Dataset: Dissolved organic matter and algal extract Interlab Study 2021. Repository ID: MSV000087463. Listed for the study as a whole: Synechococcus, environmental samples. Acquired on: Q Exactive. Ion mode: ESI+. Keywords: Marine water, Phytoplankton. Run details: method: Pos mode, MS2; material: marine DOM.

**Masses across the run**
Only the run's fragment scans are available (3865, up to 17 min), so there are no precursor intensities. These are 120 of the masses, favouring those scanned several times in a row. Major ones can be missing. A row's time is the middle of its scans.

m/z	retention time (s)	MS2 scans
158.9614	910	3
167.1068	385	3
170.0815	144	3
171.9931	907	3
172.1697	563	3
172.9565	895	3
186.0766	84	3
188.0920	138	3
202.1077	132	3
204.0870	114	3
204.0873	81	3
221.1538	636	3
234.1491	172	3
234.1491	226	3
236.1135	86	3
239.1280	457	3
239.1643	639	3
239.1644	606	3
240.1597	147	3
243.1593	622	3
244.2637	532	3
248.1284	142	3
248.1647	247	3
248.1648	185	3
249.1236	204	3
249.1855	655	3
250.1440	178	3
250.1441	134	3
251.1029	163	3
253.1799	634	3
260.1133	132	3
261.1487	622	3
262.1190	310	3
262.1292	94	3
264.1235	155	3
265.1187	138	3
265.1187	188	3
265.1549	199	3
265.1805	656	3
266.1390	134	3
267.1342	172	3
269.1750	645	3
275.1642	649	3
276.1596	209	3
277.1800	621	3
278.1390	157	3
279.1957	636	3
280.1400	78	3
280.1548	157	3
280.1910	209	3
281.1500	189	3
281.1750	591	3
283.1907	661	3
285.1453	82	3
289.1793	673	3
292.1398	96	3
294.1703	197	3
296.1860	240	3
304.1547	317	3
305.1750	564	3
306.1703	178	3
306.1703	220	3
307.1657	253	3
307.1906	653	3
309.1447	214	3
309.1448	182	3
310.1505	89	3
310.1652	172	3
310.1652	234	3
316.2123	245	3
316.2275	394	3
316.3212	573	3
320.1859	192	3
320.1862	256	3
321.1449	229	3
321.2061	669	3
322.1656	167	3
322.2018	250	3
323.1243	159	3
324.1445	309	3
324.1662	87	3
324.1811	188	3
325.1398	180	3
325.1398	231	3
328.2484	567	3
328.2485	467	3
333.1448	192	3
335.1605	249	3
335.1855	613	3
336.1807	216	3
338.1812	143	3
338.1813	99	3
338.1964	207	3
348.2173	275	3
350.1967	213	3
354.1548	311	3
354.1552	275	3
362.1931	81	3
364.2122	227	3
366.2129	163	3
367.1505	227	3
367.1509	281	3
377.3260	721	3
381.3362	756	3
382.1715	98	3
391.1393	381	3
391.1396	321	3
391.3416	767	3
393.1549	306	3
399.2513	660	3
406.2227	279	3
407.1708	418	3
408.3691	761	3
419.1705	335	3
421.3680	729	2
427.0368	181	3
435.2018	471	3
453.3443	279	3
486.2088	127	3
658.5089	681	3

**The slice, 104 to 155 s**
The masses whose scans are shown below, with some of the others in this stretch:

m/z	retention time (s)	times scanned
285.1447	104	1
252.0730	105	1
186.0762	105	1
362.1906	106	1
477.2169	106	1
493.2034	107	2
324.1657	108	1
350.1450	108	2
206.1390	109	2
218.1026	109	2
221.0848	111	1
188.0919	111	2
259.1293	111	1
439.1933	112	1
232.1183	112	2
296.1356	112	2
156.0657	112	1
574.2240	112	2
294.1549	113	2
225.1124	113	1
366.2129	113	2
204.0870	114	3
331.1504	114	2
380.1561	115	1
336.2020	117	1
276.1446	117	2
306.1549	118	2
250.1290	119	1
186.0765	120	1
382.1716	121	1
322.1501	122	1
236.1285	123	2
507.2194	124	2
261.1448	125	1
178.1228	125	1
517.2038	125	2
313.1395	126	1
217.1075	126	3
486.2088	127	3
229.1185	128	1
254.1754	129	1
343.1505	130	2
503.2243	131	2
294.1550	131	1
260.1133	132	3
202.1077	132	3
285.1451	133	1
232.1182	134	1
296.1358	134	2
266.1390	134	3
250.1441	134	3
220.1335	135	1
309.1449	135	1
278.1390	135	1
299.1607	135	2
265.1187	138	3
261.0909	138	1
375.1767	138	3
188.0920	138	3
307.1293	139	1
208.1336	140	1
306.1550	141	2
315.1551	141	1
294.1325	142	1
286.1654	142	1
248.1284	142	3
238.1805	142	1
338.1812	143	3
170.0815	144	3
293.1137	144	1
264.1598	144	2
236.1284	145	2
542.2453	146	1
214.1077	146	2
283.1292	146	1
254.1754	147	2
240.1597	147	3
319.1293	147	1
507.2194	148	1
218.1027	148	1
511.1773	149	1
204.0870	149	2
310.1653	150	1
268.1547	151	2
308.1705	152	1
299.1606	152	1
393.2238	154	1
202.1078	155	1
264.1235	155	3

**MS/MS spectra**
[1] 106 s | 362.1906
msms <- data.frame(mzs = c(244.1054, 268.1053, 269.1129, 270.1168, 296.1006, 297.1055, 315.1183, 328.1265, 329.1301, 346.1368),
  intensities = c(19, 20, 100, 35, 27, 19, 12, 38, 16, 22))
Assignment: Probably not a sample metabolite as such: calcium adduct ion, CaC15H34N2O3S+. (p = 0.67)

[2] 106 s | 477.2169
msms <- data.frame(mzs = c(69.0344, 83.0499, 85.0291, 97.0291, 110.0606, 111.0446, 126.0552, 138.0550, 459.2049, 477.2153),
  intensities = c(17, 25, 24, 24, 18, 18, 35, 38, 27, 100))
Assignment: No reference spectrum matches. No formula scored well. Fragments with one fitting formula: 110.0606 C6H8NO+, 97.0291 C5H5O2+, 85.0291 C4H5O2+, 83.0499 C5H7O+, 69.0344 C4H5O+.

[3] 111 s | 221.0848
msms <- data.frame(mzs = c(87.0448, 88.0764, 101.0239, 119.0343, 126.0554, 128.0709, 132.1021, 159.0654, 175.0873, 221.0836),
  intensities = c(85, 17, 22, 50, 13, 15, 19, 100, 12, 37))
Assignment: Tentative composition C9H17O4S+. This spectrum alone may not be enough to confirm it. (p = 0.77).
Peak formulas, by exact mass: 87.0448: C4H7O2+; 101.0239: C4H5O3+; 119.0343: C4H7O4+; 159.0654: C7H11O4+ loss of C2H6S; 221.0836: C9H17O4S+ precursor

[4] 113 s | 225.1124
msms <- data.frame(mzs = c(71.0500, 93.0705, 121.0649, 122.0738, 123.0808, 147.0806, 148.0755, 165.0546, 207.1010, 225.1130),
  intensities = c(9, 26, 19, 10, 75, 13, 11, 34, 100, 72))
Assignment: Ion formula C12H17O4+; adduct and structure open. (p = 0.96).
Peak formulas, by exact mass: 71.0500: C4H7O+; 93.0705: C7H9+; 121.0649: C8H9O+; 147.0806: C10H11O+ loss of C2H6O3; 165.0546: C9H9O3+ loss of C3H8O; 225.1130: C12H17O4+ precursor

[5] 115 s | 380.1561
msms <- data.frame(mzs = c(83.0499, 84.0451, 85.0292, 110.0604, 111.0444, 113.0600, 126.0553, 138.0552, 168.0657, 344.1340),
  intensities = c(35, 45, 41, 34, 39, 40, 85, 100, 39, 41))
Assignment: Tentative composition C15H26NO10+. (p = 0.82).
Peak formulas, by exact mass: 83.0499: C5H7O+; 84.0451: C4H6NO+; 85.0292: C4H5O2+; 110.0604: C6H8NO+; 111.0444: C6H7O2+; 113.0600: C6H9O2+; 126.0553: C6H8NO2+; 138.0552: C7H8NO2+; 168.0657: C8H10NO3+; 344.1340: C15H22NO8+ loss of 2 H2O

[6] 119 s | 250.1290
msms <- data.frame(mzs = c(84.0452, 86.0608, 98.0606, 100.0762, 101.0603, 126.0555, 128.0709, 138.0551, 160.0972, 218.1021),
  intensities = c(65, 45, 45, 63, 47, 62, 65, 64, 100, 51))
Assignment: C10H20NO6+; most likely C10H19NO6 as [M+H]+. No structure assigned. (p = 0.81).
Peak formulas, by exact mass: 84.0452: C4H6NO+; 86.0608: C4H8NO+; 98.0606: C5H8NO+; 100.0762: C5H10NO+; 101.0603: C5H9O2+; 126.0555: C6H8NO2+; 128.0709: C6H10NO2+; 138.0551: C7H8NO2+; 160.0972: C7H14NO3+ loss of C3H6O3; 218.1021: C9H16NO5+ loss of CH4O

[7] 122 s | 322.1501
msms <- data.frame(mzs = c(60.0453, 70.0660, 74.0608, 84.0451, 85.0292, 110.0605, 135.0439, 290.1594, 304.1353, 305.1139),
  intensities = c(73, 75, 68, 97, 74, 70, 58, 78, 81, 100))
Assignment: Tentative composition C13H24NO8+. (p = 0.56).
Peak formulas, by exact mass: 60.0453: C2H6NO+; 70.0660: C4H8N+; 74.0608: C3H8NO+; 84.0451: C4H6NO+; 85.0292: C4H5O2+; 110.0605: C6H8NO+; 135.0439: C8H7O2+

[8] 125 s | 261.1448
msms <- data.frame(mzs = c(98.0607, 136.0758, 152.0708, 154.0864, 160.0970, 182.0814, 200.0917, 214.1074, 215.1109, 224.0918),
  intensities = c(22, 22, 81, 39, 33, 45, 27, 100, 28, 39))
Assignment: Tentative composition C11H21N2O5+. (p = 0.82).
Peak formulas, by exact mass: 98.0607: C5H8NO+; 136.0758: C8H10NO+; 152.0708: C8H10NO2+; 154.0864: C8H12NO2+; 160.0970: C7H14NO3+; 182.0814: C9H12NO3+; 200.0917: C9H14NO4+ loss of C2H7NO; 214.1074: C10H16NO4+ loss of CH5NO

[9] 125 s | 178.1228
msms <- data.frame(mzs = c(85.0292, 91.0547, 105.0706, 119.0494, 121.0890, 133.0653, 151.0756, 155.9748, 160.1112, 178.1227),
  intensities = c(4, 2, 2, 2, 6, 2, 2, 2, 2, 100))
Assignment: C11H16NO+; most likely C11H15NO as [M+H]+. No structure assigned. (p = 0.78).
Peak formulas, by exact mass: 91.0547: C7H7+ loss of C4H9NO; 105.0706: C8H9+ loss of C3H7NO; 119.0494: C8H7O+ loss of C3H9N; 133.0653: C9H9O+ loss of C2H7N; 178.1227: C11H16NO+ precursor

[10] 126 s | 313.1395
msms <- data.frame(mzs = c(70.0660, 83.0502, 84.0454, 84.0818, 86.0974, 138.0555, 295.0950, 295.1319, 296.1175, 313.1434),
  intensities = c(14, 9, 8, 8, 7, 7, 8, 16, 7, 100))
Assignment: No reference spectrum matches. No formula scored well. Fragments with one fitting formula: 86.0974 C5H12N+, 84.0818 C5H10N+, 84.0454 C4H6NO+, 83.0502 C5H7O+, 70.0660 C4H8N+. Commonly read as 86.0974 (leucine or isoleucine immonium), 84.0818 (lysine or pipecolate immonium), 84.0454 (glutamate or glutamine fragment), though other structures fit.

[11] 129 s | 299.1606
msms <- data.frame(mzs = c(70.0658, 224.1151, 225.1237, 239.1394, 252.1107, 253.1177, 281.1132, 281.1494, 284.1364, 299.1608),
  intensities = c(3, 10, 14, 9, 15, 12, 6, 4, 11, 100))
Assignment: Tentative composition C14H23N2O5+. (p = 0.80).
Peak formulas, by exact mass: 70.0658: C4H8N+; 224.1151: C11H16N2O3+•; 225.1237: C11H17N2O3+ loss of C3H6O2; 239.1394: C12H19N2O3+ loss of C2H4O2; 252.1107: C12H16N2O4+•; 281.1494: C14H21N2O4+ loss of H2O; 284.1364: C13H20N2O5+•; 299.1608: C14H23N2O5+ precursor

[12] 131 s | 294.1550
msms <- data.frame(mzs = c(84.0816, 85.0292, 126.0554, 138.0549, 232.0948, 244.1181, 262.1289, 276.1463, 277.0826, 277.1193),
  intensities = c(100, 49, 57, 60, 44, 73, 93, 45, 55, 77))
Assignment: C12H24NO7+; most likely C12H23NO7 as [M+H]+. No structure assigned. (p = 0.83).
Peak formulas, by exact mass: 84.0816: C5H10N+; 85.0292: C4H5O2+; 126.0554: C6H8NO2+; 138.0549: C7H8NO2+; 244.1181: C11H18NO5+; 262.1289: C11H20NO6+ loss of CH4O; 276.1463: C12H22NO6+ loss of H2O

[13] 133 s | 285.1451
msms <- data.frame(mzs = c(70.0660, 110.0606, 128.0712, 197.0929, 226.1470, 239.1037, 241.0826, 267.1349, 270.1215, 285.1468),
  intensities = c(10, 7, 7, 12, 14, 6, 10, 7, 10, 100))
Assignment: Ion formula C13H21N2O5+; adduct and structure open. This scan alone may not settle the call. (p = 0.93).
Peak formulas, by exact mass: 70.0660: C4H8N+; 110.0606: C6H8NO+; 128.0712: C6H10NO2+; 197.0929: C9H13N2O3+ loss of C4H8O2; 239.1037: C11H15N2O4+ loss of C2H6O; 241.0826: C10H13N2O5+ loss of C3H8; 267.1349: C13H19N2O4+ loss of H2O; 270.1215: C12H18N2O5+•; 285.1468: C13H21N2O5+ precursor

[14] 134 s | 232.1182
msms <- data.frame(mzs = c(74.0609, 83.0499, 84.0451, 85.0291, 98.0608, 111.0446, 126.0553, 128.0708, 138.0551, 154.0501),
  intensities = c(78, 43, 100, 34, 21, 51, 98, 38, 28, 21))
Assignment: Ion formula C10H18NO5+; adduct and structure open. (p = 0.99).
Peak formulas, by exact mass: 74.0609: C3H8NO+; 83.0499: C5H7O+; 84.0451: C4H6NO+; 85.0291: C4H5O2+; 98.0608: C5H8NO+; 111.0446: C6H7O2+; 126.0553: C6H8NO2+; 128.0708: C6H10NO2+; 138.0551: C7H8NO2+; 154.0501: C7H8NO3+

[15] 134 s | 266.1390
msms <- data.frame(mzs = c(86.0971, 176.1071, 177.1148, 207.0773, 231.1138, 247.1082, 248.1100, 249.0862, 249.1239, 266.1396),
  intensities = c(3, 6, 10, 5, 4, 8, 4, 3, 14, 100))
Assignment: Tentative composition C14H20NO4+. (p = 0.87).
Peak formulas, by exact mass: 86.0971: C5H12N+; 176.1071: C11H14NO+ loss of C3H6O3; 266.1396: C14H20NO4+ precursor

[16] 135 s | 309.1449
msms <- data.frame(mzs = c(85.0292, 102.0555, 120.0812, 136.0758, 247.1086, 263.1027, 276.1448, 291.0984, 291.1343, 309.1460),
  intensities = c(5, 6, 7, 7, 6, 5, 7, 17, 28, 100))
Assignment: Tentative composition C15H21N2O5+. (p = 0.81).
Peak formulas, by exact mass: 85.0292: C4H5O2+; 102.0555: C4H8NO2+; 120.0812: C8H10N+; 136.0758: C8H10NO+; 247.1086: C13H15N2O3+ loss of C2H6O2; 263.1027: C13H15N2O4+ loss of C2H6O; 291.1343: C15H19N2O4+ loss of H2O; 309.1460: C15H21N2O5+ precursor

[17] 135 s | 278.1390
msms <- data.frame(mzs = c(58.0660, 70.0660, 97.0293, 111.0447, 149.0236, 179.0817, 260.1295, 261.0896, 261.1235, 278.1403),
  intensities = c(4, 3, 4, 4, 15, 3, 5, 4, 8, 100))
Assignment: Ion formula C15H20NO4+; adduct and structure open. (p = 0.98).
Peak formulas, by exact mass: 58.0660: C3H8N+; 70.0660: C4H8N+; 97.0293: C5H5O2+; 111.0447: C6H7O2+; 149.0236: C8H5O3+; 260.1295: C15H18NO3+ loss of H2O; 278.1403: C15H20NO4+ precursor

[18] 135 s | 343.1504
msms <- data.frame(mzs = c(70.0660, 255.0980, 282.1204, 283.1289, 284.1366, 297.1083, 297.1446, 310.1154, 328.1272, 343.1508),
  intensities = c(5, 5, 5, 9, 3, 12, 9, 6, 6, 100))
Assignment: C15H23N2O7+; most likely C15H22N2O7 as [M+H]+. No structure assigned. (p = 0.96).
Peak formulas, by exact mass: 70.0660: C4H8N+; 255.0980: C11H15N2O5+ loss of C4H8O2; 283.1289: C13H19N2O5+ loss of C2H4O2; 284.1366: C13H20N2O5+•; 297.1083: C13H17N2O6+ loss of C2H6O; 297.1446: C14H21N2O5+ loss of CH2O2; 310.1154: C14H18N2O6+•; 328.1272: C14H20N2O7+•; 343.1508: C15H23N2O7+ precursor

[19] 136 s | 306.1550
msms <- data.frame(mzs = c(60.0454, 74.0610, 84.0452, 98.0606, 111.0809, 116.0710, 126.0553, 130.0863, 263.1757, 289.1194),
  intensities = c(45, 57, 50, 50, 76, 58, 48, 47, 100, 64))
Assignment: Ion formula C13H24NO7+; adduct and structure open. (p = 0.98).
Peak formulas, by exact mass: 60.0454: C2H6NO+; 74.0610: C3H8NO+; 84.0452: C4H6NO+; 98.0606: C5H8NO+; 111.0809: C7H11O+; 116.0710: C5H10NO2+; 126.0553: C6H8NO2+; 130.0863: C6H12NO2+

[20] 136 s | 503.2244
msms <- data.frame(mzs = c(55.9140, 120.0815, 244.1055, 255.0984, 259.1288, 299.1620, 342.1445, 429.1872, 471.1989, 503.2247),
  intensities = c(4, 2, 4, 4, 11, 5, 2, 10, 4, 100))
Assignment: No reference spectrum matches. Formula candidates: C22H35N2O11+, score 0.17. Losses from the precursor: CH4O to 471.1989. Fragments with one fitting formula: 120.0815 C8H10N+. Commonly read as 120.0815 (phenylalanine immonium), though other structures fit.

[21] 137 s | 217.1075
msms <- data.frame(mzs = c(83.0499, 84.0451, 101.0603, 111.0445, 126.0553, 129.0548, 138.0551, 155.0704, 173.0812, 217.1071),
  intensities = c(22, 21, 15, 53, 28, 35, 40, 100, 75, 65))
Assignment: Tentative composition C10H17O5+. (p = 0.73).
Peak formulas, by exact mass: 83.0499: C5H7O+; 101.0603: C5H9O2+; 111.0445: C6H7O2+; 129.0548: C6H9O3+ loss of C4H8O2; 155.0704: C8H11O3+ loss of C2H6O2; 173.0812: C8H13O4+ loss of C2H4O; 217.1071: C10H17O5+ precursor

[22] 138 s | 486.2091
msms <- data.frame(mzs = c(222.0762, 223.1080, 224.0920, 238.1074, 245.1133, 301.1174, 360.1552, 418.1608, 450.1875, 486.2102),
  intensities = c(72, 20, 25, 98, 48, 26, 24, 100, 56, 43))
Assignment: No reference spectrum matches. Formula candidates: C21H32N3O10+, score 0.20. Losses from the precursor: 2 H2O to 450.1875.

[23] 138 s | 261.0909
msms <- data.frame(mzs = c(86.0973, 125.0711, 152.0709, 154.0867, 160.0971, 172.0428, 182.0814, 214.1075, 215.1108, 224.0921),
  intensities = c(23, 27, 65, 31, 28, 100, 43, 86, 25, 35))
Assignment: Tentative composition C10H17N2O4S+. This spectrum alone may not be enough to confirm it. (p = 0.66).
Peak formulas, by exact mass: 86.0973: C5H12N+; 125.0711: C6H9N2O+; 152.0709: C8H10NO2+; 154.0867: C8H12NO2+; 160.0971: C7H14NO3+; 172.0428: C7H10NO2S+ loss of C3H7NO2; 182.0814: C9H12NO3+ loss of CH5NOS; 214.1075: C10H16NO4+ loss of HNS

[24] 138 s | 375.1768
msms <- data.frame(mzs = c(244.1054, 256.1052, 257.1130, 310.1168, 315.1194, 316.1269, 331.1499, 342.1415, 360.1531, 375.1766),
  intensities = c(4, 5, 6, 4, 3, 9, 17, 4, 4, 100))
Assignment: C16H27N2O8+; most likely C16H26N2O8 as [M+H]+. No structure assigned. (p = 0.90).
Peak formulas, by exact mass: 244.1054: C10H16N2O5+•; 256.1052: C8H18NO8+; 257.1130: C11H17N2O5+; 310.1168: C14H18N2O6+•; 315.1194: C13H19N2O7+ loss of C3H8O; 316.1269: C13H20N2O7+•; 331.1499: C14H23N2O7+ loss of C2H4O; 342.1415: C15H22N2O7+•; 360.1531: C15H24N2O8+•; 375.1766: C16H27N2O8+ precursor

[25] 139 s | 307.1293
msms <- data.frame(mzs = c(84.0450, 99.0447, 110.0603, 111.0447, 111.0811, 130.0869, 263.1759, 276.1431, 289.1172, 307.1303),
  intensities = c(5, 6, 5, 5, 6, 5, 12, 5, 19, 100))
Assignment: C15H19N2O5+; most likely C15H18N2O5 as [M+H]+. No structure assigned. (p = 0.77).
Peak formulas, by exact mass: 84.0450: C4H6NO+; 99.0447: C5H7O2+; 110.0603: C6H8NO+; 111.0447: C6H7O2+; 111.0811: C7H11O+; 130.0869: C6H12NO2+; 307.1303: C15H19N2O5+ precursor

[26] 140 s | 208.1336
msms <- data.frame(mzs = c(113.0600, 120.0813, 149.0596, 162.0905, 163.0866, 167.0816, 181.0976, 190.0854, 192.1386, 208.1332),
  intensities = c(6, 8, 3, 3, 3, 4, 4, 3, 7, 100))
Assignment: Ion formula C12H18NO2+; adduct and structure open. (p = 1.00).
Peak formulas, by exact mass: 113.0600: C6H9O2+ loss of C6H9N; 120.0813: C8H10N+ loss of C4H8O2; 149.0596: C9H9O2+ loss of C3H9N; 208.1332: C12H18NO2+ precursor

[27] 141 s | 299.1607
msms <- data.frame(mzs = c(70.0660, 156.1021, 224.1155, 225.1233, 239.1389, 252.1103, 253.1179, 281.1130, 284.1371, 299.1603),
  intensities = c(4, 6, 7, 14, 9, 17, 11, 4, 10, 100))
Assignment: Tentative composition C14H23N2O5+. (p = 0.80).
Peak formulas, by exact mass: 70.0660: C4H8N+; 156.1021: C8H14NO2+; 224.1155: C11H16N2O3+•; 225.1233: C11H17N2O3+ loss of C3H6O2; 239.1389: C12H19N2O3+ loss of C2H4O2; 252.1103: C12H16N2O4+•; 253.1179: C12H17N2O4+ loss of C2H6O; 284.1371: C13H20N2O5+•; 299.1603: C14H23N2O5+ precursor

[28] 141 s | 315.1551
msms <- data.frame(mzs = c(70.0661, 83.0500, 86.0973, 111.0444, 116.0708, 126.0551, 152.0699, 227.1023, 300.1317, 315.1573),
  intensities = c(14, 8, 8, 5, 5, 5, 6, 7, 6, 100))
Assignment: C14H23N2O6+; most likely C14H22N2O6 as [M+H]+. No structure assigned. (p = 0.77).
Peak formulas, by exact mass: 70.0661: C4H8N+; 83.0500: C5H7O+; 86.0973: C5H12N+; 111.0444: C6H7O2+; 116.0708: C5H10NO2+; 126.0551: C6H8NO2+; 227.1023: C10H15N2O4+ loss of C4H8O2; 300.1317: C13H20N2O6+•; 315.1573: C14H23N2O6+ precursor

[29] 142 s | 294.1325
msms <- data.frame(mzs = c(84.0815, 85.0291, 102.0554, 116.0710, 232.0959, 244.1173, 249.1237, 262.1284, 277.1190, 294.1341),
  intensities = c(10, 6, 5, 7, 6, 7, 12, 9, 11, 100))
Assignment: Tentative composition C15H20NO5+. This spectrum alone may not be enough to confirm it. (p = 0.64).
Peak formulas, by exact mass: 84.0815: C5H10N+; 85.0291: C4H5O2+; 102.0554: C4H8NO2+; 116.0710: C5H10NO2+; 294.1341: C15H20NO5+ precursor

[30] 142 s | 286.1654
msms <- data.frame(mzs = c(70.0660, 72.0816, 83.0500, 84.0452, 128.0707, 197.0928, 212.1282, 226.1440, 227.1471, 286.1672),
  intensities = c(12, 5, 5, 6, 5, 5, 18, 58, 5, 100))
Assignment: Ion formula C14H24NO5+; adduct and structure open. (p = 0.99).
Peak formulas, by exact mass: 70.0660: C4H8N+; 72.0816: C4H10N+; 83.0500: C5H7O+; 84.0452: C4H6NO+; 128.0707: C6H10NO2+; 212.1282: C11H18NO3+ loss of C3H6O2; 226.1440: C12H20NO3+ loss of C2H4O2; 286.1672: C14H24NO5+ precursor

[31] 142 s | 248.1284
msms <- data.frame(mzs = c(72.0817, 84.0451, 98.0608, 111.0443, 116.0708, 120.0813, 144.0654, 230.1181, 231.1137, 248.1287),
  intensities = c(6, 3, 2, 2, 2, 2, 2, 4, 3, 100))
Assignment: Ion formula C14H18NO3+; adduct and structure open. (p = 0.98).
Peak formulas, by exact mass: 72.0817: C4H10N+; 84.0451: C4H6NO+; 98.0608: C5H8NO+; 111.0443: C6H7O2+; 116.0708: C5H10NO2+; 120.0813: C8H10N+; 144.0654: C6H10NO3+; 230.1181: C14H16NO2+ loss of H2O; 248.1287: C14H18NO3+ precursor

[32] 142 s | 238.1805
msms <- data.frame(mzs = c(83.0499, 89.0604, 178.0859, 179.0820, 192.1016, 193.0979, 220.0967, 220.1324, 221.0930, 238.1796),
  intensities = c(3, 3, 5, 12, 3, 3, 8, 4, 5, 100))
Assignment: Tentative composition C14H24NO2+.

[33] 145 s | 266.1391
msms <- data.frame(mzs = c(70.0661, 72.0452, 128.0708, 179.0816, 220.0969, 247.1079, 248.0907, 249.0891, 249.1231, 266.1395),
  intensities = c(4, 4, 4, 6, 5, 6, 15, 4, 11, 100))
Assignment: Tentative composition C14H20NO4+. This scan alone may not settle the call.

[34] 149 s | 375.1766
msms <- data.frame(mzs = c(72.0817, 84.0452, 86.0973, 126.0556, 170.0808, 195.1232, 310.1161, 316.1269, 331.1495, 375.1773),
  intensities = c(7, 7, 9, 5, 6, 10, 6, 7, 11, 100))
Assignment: Ion formula C16H27N2O8+; adduct and structure open. This scan alone may not settle the call. (p = 0.90).
Peak formulas, by exact mass: 72.0817: C4H10N+; 84.0452: C4H6NO+; 86.0973: C5H12N+; 126.0556: C6H8NO2+; 170.0808: C8H12NO3+; 195.1232: C8H19O5+; 310.1161: C14H18N2O6+•; 316.1269: C13H20N2O7+•; 331.1495: C14H23N2O7+ loss of C2H4O; 375.1773: C16H27N2O8+ precursor

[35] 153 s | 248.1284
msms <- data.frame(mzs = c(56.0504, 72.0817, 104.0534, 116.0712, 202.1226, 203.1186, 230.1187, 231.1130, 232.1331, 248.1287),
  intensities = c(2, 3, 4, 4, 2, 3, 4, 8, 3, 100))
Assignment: Tentative composition C14H18NO3+. (p = 0.84).
Peak formulas, by exact mass: 56.0504: C3H6N+; 72.0817: C4H10N+; 116.0712: C5H10NO2+; 202.1226: C13H16NO+ loss of CH2O2; 230.1187: C14H16NO2+ loss of H2O; 248.1287: C14H18NO3+ precursor

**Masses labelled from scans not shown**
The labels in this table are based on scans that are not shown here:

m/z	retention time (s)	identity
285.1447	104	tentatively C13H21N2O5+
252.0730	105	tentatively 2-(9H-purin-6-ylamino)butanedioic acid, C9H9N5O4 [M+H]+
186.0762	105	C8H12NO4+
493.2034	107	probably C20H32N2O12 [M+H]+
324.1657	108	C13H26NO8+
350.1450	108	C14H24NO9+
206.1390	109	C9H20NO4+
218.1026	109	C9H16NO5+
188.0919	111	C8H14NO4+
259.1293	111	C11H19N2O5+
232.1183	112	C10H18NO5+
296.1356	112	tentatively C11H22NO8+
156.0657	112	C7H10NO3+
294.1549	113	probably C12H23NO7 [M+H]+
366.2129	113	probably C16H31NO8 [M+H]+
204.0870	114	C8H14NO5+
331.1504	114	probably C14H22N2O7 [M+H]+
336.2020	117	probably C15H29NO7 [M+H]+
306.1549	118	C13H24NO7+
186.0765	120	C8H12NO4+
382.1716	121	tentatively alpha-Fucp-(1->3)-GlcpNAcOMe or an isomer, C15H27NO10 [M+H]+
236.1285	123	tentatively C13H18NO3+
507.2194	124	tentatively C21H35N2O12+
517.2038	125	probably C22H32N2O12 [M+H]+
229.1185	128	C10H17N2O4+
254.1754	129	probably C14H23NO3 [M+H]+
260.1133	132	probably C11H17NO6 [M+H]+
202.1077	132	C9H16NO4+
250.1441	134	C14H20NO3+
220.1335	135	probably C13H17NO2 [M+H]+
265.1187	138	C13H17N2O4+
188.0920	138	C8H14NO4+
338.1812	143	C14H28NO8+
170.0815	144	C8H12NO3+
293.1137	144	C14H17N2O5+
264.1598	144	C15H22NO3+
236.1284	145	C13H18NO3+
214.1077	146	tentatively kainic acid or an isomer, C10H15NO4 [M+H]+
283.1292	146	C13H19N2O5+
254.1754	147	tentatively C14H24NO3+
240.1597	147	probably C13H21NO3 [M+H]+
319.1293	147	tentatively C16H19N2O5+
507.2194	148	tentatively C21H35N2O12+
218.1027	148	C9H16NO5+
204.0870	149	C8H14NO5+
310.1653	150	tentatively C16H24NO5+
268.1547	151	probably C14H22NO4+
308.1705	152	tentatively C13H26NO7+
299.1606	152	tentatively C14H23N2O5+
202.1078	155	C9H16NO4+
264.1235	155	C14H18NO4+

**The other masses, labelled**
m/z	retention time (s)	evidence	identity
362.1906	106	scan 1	probably a calcium adduct ion
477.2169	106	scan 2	unassigned
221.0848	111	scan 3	tentatively C9H17O4S+
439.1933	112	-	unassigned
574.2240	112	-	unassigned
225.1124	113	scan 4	C12H17O4+
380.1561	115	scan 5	tentatively C15H26NO10+
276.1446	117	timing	probably [M+H-H2O]+ of the molecule that gives 294.1549 (C12H23NO7)
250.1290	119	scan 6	probably C10H19NO6 [M+H]+
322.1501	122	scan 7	tentatively C13H24NO8+
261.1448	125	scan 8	tentatively C11H21N2O5+
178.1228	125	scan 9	probably C11H15NO [M+H]+
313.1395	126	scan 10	unassigned
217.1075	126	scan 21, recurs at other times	tentatively C10H17O5+ (perhaps background, or a peak's tail)
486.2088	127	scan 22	unassigned
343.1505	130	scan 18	probably C15H22N2O7 [M+H]+
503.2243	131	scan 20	unassigned
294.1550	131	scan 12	probably C12H23NO7 [M+H]+
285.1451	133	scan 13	probably C13H21N2O5+
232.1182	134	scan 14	C10H18NO5+
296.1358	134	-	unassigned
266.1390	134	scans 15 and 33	tentatively C14H20NO4+
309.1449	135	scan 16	tentatively C15H21N2O5+
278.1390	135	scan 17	C15H20NO4+
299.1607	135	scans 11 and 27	tentatively C14H23N2O5+
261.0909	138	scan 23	tentatively C10H17N2O4S+
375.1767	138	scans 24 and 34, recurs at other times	probably C16H26N2O8 [M+H]+ (perhaps background, or a peak's tail)
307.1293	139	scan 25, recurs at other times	probably C15H18N2O5 [M+H]+ (perhaps background, or a peak's tail)
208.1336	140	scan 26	C12H18NO2+
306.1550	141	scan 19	C13H24NO7+
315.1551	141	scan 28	probably C14H22N2O6 [M+H]+
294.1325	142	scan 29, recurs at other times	tentatively C15H20NO5+ (perhaps background, or a peak's tail)
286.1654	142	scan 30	C14H24NO5+
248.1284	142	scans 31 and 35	C14H18NO3+
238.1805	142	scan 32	tentatively C14H24NO2+
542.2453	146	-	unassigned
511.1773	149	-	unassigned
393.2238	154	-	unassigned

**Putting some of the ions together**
- At 113 s, 2 masses probably come from one molecule, C12H23NO7: 294.1549 [M+H]+ and 276.1446 [M+H-H2O]+.